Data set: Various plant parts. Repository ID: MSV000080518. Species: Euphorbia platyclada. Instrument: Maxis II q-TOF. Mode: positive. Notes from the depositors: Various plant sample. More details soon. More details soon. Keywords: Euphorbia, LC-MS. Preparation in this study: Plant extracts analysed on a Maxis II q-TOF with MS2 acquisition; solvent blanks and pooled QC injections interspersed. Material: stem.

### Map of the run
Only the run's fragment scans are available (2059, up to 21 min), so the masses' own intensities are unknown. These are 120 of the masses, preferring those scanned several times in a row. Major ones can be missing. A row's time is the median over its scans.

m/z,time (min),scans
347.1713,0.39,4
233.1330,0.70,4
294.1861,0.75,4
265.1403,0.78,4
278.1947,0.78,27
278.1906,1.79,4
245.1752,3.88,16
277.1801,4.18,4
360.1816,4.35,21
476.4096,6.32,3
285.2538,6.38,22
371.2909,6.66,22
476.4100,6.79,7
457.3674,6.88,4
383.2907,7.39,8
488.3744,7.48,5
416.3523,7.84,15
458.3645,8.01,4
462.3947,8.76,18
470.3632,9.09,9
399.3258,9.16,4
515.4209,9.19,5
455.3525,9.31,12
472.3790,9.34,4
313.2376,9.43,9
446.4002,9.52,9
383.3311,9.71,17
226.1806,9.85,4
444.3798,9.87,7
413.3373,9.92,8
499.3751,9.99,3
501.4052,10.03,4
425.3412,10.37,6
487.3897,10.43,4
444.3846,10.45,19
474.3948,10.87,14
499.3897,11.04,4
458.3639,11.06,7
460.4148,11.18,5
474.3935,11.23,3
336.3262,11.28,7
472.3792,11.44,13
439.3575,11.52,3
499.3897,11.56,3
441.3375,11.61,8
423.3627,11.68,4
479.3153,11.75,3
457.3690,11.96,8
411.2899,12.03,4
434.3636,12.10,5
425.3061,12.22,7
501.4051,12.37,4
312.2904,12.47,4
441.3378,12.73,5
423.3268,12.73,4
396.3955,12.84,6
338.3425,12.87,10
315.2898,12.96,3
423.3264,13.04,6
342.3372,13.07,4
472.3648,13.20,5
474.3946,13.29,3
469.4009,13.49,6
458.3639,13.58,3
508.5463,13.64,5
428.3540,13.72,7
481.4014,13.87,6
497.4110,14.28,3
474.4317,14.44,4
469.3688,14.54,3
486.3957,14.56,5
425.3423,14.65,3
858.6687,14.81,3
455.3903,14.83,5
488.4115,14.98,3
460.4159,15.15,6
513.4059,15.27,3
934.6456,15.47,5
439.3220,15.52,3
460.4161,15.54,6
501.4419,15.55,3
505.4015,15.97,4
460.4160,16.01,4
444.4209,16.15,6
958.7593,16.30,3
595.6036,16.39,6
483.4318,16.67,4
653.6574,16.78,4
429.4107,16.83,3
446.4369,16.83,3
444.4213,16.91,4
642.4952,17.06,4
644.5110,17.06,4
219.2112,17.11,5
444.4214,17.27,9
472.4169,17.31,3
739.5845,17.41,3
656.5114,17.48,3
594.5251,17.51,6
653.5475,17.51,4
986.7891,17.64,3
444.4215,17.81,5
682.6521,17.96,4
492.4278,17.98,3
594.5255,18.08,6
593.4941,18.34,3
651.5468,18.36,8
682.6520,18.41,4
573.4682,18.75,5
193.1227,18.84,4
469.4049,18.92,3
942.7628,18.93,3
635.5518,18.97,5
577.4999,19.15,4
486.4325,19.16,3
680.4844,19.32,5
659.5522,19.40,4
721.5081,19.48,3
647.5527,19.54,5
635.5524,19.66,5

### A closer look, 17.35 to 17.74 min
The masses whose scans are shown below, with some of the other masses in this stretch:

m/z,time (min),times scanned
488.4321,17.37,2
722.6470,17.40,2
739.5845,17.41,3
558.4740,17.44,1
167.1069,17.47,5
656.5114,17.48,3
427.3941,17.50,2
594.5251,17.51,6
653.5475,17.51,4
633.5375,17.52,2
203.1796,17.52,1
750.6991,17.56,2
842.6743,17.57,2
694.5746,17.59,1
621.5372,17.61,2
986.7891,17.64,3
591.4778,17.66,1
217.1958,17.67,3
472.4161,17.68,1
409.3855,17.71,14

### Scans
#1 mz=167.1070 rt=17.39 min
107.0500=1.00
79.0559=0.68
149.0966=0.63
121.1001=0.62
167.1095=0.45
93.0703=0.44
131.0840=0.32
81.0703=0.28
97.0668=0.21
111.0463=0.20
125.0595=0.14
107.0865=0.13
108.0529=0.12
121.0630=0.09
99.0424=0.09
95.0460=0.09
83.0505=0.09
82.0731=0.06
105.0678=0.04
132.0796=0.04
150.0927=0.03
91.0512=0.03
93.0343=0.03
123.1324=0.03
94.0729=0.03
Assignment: Ion formula C10H15O2+; adduct and structure open. Confidence 1.00.
Peak assignments: m/z 149.0966 C10H13O+ (loss of H2O) | m/z 131.0840 C10H11+ (loss of 2 H2O) | m/z 125.0595 C7H9O2+ (loss of C3H6) | m/z 121.0630 C8H9O+ (loss of C2H6O) | m/z 107.0865 C8H11+ (loss of C2H4O2) | m/z 107.0500 C7H7O+ (loss of C3H8O) | m/z 105.0678 C8H9+ (loss of C2H6O2) | m/z 99.0424 C5H7O2+ (loss of C5H8) | m/z 93.0703 C7H9+ (loss of C3H6O2) | m/z 83.0505 C5H7O+ (loss of C5H8O) | m/z 81.0703 C6H9+ (loss of C4H6O2) | m/z 79.0559 C6H7+ (loss of C4H8O2)

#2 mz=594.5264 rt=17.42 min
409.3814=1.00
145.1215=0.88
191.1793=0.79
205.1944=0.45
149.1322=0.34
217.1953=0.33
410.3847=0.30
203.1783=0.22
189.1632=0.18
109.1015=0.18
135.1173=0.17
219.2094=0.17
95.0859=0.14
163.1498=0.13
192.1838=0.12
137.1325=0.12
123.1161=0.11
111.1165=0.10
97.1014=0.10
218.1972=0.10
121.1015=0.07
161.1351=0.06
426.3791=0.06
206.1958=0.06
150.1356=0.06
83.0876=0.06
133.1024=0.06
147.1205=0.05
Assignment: Tentative composition C40H68NO2+. A better scan would help confirm this. Confidence 0.73.
Peak assignments: m/z 409.3814 C30H49+ | m/z 219.2094 C16H27+ | m/z 217.1953 C16H25+ | m/z 205.1944 C15H25+ | m/z 145.1215 C8H17O2+ | m/z 133.1024 C10H13+ | m/z 111.1165 C8H15+ | m/z 109.1015 C8H13+ | m/z 97.1014 C7H13+ | m/z 95.0859 C7H11+

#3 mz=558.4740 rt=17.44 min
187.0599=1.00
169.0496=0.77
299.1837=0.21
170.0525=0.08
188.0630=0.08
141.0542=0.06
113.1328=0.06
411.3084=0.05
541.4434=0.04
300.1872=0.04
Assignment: C32H64NO6+; most likely C32H60O6 as [M+NH4]+. No structure assigned. Confidence 0.99. Likely class: Fatty Acyls.
Peak assignments: m/z 541.4434 C32H61O6+ (loss of NH3) | m/z 299.1837 C16H27O5+ | m/z 187.0599 C8H11O5+ | m/z 169.0496 C8H9O4+ | m/z 141.0542 C7H9O3+ | m/z 113.1328 C8H17+

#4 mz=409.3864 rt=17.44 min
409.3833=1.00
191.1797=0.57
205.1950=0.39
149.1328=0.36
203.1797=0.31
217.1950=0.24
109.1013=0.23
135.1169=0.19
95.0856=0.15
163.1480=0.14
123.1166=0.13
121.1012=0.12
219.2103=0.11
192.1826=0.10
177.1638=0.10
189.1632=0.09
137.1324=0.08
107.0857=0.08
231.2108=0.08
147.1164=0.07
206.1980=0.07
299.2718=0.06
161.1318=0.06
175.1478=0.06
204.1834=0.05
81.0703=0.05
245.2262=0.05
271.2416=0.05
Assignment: Ion formula C30H49+; adduct and structure open. A better scan would help confirm this. Confidence 0.93.
Peak assignments: m/z 409.3833 C30H49+ precursor | m/z 299.2718 C22H35+ | m/z 271.2416 C20H31+ | m/z 245.2262 C18H29+ | m/z 231.2108 C17H27+ | m/z 219.2103 C16H27+ | m/z 217.1950 C16H25+ | m/z 205.1950 C15H25+ | m/z 175.1478 C13H19+ | m/z 161.1318 C12H17+ | m/z 147.1164 C11H15+ | m/z 109.1013 C8H13+ | m/z 107.0857 C8H11+ | m/z 95.0856 C7H11+ | m/z 81.0703 C6H9+

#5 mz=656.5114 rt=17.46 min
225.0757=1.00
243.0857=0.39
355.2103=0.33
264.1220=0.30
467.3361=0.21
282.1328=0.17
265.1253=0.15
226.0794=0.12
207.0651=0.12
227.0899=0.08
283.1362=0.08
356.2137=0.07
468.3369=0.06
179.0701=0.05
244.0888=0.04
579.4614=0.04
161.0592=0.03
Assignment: Tentative composition C37H70NO8+. Confidence 0.82. Likely class: Carboxylic acids and derivatives.
Peak assignments: m/z 579.4614 C35H63O6+ (loss of C2H7NO2) | m/z 467.3361 C27H47O6+ | m/z 355.2103 C19H31O6+ | m/z 282.1328 C14H20NO5+ | m/z 264.1220 C14H18NO4+ | m/z 243.0857 C11H15O6+ | m/z 227.0899 C11H15O5+ | m/z 225.0757 C11H13O5+ | m/z 207.0651 C11H11O4+ | m/z 179.0701 C10H11O3+

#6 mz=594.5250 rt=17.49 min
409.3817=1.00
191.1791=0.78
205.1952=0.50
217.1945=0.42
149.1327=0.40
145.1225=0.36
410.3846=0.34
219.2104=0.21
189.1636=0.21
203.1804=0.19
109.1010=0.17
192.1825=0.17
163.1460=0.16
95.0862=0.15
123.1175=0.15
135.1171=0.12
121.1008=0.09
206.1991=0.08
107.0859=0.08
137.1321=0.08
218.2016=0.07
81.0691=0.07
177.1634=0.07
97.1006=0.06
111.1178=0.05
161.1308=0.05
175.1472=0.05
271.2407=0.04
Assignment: Tentative composition C40H68NO2+. A better scan would help confirm this. Confidence 0.72.
Peak assignments: m/z 409.3817 C30H49+ | m/z 271.2407 C20H31+ | m/z 219.2104 C16H27+ | m/z 217.1945 C16H25+ | m/z 205.1952 C15H25+ | m/z 175.1472 C13H19+ | m/z 161.1308 C12H17+ | m/z 145.1225 C8H17O2+ | m/z 111.1178 C8H15+ | m/z 109.1010 C8H13+ | m/z 107.0859 C8H11+ | m/z 97.1006 C7H13+ | m/z 95.0862 C7H11+ | m/z 81.0691 C6H9+

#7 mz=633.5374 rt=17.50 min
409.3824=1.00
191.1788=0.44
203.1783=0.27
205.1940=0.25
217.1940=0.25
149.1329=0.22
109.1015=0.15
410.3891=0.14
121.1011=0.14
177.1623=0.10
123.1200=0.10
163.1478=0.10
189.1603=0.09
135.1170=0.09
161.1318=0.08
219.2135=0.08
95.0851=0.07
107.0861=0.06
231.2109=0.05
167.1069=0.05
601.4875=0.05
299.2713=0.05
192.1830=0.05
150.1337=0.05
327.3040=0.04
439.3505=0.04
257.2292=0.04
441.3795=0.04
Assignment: Tentative composition C40H73O5+. A better scan would help confirm this. Confidence 0.67.
Peak assignments: m/z 327.3040 C24H39+ | m/z 299.2713 C22H35+ | m/z 231.2109 C17H27+ | m/z 217.1940 C16H25+ | m/z 205.1940 C15H25+ | m/z 167.1069 C10H15O2+ | m/z 161.1318 C12H17+ | m/z 109.1015 C8H13+ | m/z 107.0861 C8H11+ | m/z 95.0851 C7H11+
Ranked candidates for C40H72O5 [M+H]+: CCCCCCCCCC(=O)OC1CCC2(C)C(CCC3(C)C2CC(O)C2C(C(C)(O)CCCC(C)(C)O)CCC23C)C1(C)C (9%) | CCCCCCCCCC(=O)OC1CC2C3(C)CCC(O)C(C)(C)C3CCC2(C)C2(C)CCC(C(C)(O)CCCC(C)(C)O)C12 (8%) | something else (83%)

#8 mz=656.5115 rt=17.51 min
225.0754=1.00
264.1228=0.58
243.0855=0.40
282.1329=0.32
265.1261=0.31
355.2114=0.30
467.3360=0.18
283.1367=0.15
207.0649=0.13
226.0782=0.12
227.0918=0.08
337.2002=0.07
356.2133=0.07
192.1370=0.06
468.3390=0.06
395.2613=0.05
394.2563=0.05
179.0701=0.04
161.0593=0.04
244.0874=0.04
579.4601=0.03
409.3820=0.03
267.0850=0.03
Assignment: Tentative composition C37H70NO8+. Confidence 0.82. Likely class: Carboxylic acids and derivatives.
Peak assignments: m/z 467.3360 C27H47O6+ | m/z 395.2613 C19H39O8+ | m/z 355.2114 C19H31O6+ | m/z 337.2002 C19H29O5+ | m/z 282.1329 C14H20NO5+ | m/z 265.1261 C11H21O7+ | m/z 264.1228 C14H18NO4+ | m/z 243.0855 C11H15O6+ | m/z 227.0918 C11H15O5+ | m/z 225.0754 C11H13O5+ | m/z 207.0649 C11H11O4+ | m/z 192.1370 C12H18NO+ | m/z 179.0701 C10H11O3+

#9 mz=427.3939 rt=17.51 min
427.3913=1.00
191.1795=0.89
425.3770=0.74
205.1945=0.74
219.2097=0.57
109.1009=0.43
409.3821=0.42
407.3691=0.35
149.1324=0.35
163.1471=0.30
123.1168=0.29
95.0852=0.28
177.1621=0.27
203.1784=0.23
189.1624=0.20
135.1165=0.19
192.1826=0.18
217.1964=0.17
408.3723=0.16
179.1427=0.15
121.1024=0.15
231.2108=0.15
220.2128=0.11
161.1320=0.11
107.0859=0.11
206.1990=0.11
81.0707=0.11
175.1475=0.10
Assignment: C30H51O+; most likely C30H50O as [M+H]+. No structure assigned. Confidence 0.86. Likely class: Prenol lipids.
Peak assignments: m/z 427.3913 C30H51O+ precursor | m/z 409.3821 C30H49+ (loss of H2O) | m/z 231.2108 C17H27+ | m/z 219.2097 C16H27+ | m/z 217.1964 C16H25+ | m/z 205.1945 C15H25+ | m/z 179.1427 C12H19O+ | m/z 175.1475 C13H19+ | m/z 161.1320 C12H17+ | m/z 109.1009 C8H13+ | m/z 107.0859 C8H11+ | m/z 95.0852 C7H11+ | m/z 81.0707 C6H9+

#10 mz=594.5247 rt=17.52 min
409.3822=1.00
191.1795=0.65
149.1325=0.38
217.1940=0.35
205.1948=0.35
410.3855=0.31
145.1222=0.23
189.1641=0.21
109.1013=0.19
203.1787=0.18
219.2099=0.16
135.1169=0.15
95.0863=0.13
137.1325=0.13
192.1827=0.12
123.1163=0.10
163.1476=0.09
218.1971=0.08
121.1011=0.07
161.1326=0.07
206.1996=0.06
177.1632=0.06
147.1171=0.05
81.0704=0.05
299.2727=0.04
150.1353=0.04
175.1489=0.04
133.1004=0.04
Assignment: Tentative composition C40H68NO2+. A better scan would help confirm this. Confidence 0.73.
Peak assignments: m/z 409.3822 C30H49+ | m/z 299.2727 C22H35+ | m/z 219.2099 C16H27+ | m/z 217.1940 C16H25+ | m/z 205.1948 C15H25+ | m/z 175.1489 C13H19+ | m/z 161.1326 C12H17+ | m/z 147.1171 C11H15+ | m/z 145.1222 C8H17O2+ | m/z 109.1013 C8H13+ | m/z 95.0863 C7H11+ | m/z 81.0704 C6H9+

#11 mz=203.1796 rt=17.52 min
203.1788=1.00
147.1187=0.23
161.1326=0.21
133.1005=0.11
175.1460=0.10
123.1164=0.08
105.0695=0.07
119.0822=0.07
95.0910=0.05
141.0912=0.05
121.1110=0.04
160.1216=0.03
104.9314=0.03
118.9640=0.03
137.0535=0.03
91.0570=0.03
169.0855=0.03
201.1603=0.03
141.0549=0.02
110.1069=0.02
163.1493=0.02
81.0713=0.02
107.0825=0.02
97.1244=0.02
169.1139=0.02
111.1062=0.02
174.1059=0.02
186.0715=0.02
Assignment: Ion formula C15H23+; adduct and structure open.

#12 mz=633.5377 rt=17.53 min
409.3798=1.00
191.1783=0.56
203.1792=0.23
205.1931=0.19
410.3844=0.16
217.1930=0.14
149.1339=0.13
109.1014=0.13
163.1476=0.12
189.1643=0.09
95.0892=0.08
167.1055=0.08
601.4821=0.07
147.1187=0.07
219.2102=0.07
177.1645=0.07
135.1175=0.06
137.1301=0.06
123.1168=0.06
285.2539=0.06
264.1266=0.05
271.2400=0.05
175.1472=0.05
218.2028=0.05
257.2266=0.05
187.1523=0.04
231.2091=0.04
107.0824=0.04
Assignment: Tentative composition C40H73O5+. A better scan would help confirm this. Confidence 0.67.
Peak assignments: m/z 285.2539 C21H33+ | m/z 271.2400 C20H31+ | m/z 257.2266 C19H29+ | m/z 231.2091 C17H27+ | m/z 219.2102 C16H27+ | m/z 217.1930 C16H25+ | m/z 205.1931 C15H25+ | m/z 175.1472 C13H19+ | m/z 167.1055 C10H15O2+ | m/z 109.1014 C8H13+
Ranked candidates for C40H72O5 [M+H]+: CCCCCCCCCC(=O)OC1CCC2(C)C(CCC3(C)C2CC(O)C2C(C(C)(O)CCCC(C)(C)O)CCC23C)C1(C)C (9%) | CCCCCCCCCC(=O)OC1CC2C3(C)CCC(O)C(C)(C)C3CCC2(C)C2(C)CCC(C(C)(O)CCCC(C)(C)O)C12 (8%) | something else (83%)

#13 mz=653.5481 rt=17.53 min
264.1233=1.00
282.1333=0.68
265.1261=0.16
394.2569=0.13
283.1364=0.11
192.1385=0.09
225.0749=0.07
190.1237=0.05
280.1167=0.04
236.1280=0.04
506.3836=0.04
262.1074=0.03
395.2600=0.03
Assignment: No confident match or formula.

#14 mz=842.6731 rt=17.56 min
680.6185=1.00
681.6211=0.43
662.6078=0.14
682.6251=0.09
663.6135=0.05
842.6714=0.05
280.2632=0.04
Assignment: Ion formula C48H92NO10+; adduct and structure open. Confidence 0.96.
Peak assignments: m/z 842.6714 C48H92NO10+ precursor | m/z 680.6185 C42H82NO5+ | m/z 662.6078 C42H80NO4+

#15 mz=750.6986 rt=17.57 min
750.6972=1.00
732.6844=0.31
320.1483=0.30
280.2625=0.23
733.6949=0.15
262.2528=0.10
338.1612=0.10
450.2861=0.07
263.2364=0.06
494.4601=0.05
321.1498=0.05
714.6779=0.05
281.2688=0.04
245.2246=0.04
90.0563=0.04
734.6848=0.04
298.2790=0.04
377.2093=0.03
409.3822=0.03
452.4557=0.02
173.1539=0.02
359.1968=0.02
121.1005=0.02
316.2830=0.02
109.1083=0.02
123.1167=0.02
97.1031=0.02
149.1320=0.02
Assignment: A weak lead: Cer 47:2;O4, C47H91NO5, [M+H]+. Confidence 0.57.
Peak assignments: m/z 750.6972 C47H92NO5+ precursor | m/z 732.6844 C47H90NO4+ (loss of H2O) | m/z 714.6779 C47H88NO3+ (loss of 2 H2O) | m/z 494.4601 C31H60NO3+ | m/z 409.3822 C30H49+ | m/z 316.2830 C18H38NO3+ | m/z 280.2625 C18H34NO+ | m/z 263.2364 C18H31O+ | m/z 262.2528 C18H32N+ | m/z 245.2246 C18H29+ | m/z 173.1539 C10H21O2+ | m/z 90.0563 C3H8NO2+

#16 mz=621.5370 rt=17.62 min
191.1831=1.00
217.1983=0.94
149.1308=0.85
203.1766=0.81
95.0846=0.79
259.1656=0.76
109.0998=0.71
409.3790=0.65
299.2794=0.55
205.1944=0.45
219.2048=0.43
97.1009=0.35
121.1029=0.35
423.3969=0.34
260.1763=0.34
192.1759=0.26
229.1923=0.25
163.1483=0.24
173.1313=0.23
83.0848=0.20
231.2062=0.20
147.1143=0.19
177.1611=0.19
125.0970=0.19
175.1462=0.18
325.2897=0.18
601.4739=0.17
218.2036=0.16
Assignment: Small ions: 97.1009 C7H13+, 83.0848 C6H11+.

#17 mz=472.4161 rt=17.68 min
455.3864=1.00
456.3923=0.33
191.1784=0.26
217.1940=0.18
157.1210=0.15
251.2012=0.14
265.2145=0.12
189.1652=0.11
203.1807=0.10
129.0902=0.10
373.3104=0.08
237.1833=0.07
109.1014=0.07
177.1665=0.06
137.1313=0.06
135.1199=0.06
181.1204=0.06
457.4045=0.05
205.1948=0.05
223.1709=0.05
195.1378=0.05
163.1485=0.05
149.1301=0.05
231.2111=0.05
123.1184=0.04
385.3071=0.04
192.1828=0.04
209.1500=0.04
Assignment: Tentative composition C31H54NO2+. Confidence 0.52.
Peak assignments: m/z 455.3864 C31H51O2+ (loss of NH3) | m/z 385.3071 C26H41O2+ (loss of C5H13N) | m/z 373.3104 C25H41O2+ (loss of C6H13N) | m/z 265.2145 C17H29O2+ | m/z 251.2012 C16H27O2+ | m/z 237.1833 C15H25O2+ | m/z 231.2111 C17H27+ | m/z 223.1709 C14H23O2+ | m/z 217.1940 C16H25+ | m/z 205.1948 C15H25+ | m/z 195.1378 C12H19O2+ | m/z 181.1204 C11H17O2+ | m/z 157.1210 C9H17O2+ | m/z 129.0902 C7H13O2+ | m/z 109.1014 C8H13+

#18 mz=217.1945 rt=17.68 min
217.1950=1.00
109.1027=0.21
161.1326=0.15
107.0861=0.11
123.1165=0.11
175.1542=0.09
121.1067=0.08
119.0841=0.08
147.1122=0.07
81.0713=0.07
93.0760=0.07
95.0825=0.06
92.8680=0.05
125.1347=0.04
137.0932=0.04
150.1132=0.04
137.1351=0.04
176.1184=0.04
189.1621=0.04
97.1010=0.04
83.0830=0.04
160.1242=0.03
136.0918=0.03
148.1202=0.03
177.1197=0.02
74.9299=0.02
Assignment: Ion formula C16H25+; adduct and structure open. Confidence 0.92.
Peak assignments: m/z 217.1950 C16H25+ precursor | m/z 161.1326 C12H17+ (loss of C4H8) | m/z 119.0841 C9H11+ (loss of C7H14) | m/z 109.1027 C8H13+ | m/z 107.0861 C8H11+ | m/z 97.1010 C7H13+ | m/z 81.0713 C6H9+

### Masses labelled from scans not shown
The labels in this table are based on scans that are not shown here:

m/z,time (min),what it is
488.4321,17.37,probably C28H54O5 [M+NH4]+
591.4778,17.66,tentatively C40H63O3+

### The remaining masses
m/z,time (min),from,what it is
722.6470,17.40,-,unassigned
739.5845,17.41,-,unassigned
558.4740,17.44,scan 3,probably C32H60O6 [M+NH4]+
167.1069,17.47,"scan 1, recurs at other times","C10H15O2+ (perhaps background, or a peak's tail)"
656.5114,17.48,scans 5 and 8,tentatively C37H70NO8+
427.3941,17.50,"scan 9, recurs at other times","probably C30H50O [M+H]+ (perhaps background, or a peak's tail)"
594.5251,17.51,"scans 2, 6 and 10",tentatively C40H68NO2+
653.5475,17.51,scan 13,unassigned
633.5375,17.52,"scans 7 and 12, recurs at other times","tentatively C40H73O5+ (perhaps background, or a peak's tail)"
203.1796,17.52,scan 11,probably C15H23+
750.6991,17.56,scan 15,"tentatively Cer 47:2;O4, C47H91NO5 [M+H]+"
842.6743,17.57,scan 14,C48H92NO10+
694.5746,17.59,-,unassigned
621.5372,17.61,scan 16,unassigned
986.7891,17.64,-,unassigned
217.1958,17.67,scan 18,C16H25+
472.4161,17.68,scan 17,tentatively C31H54NO2+
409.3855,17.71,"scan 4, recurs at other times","probably C30H49+ (perhaps background, or a peak's tail)"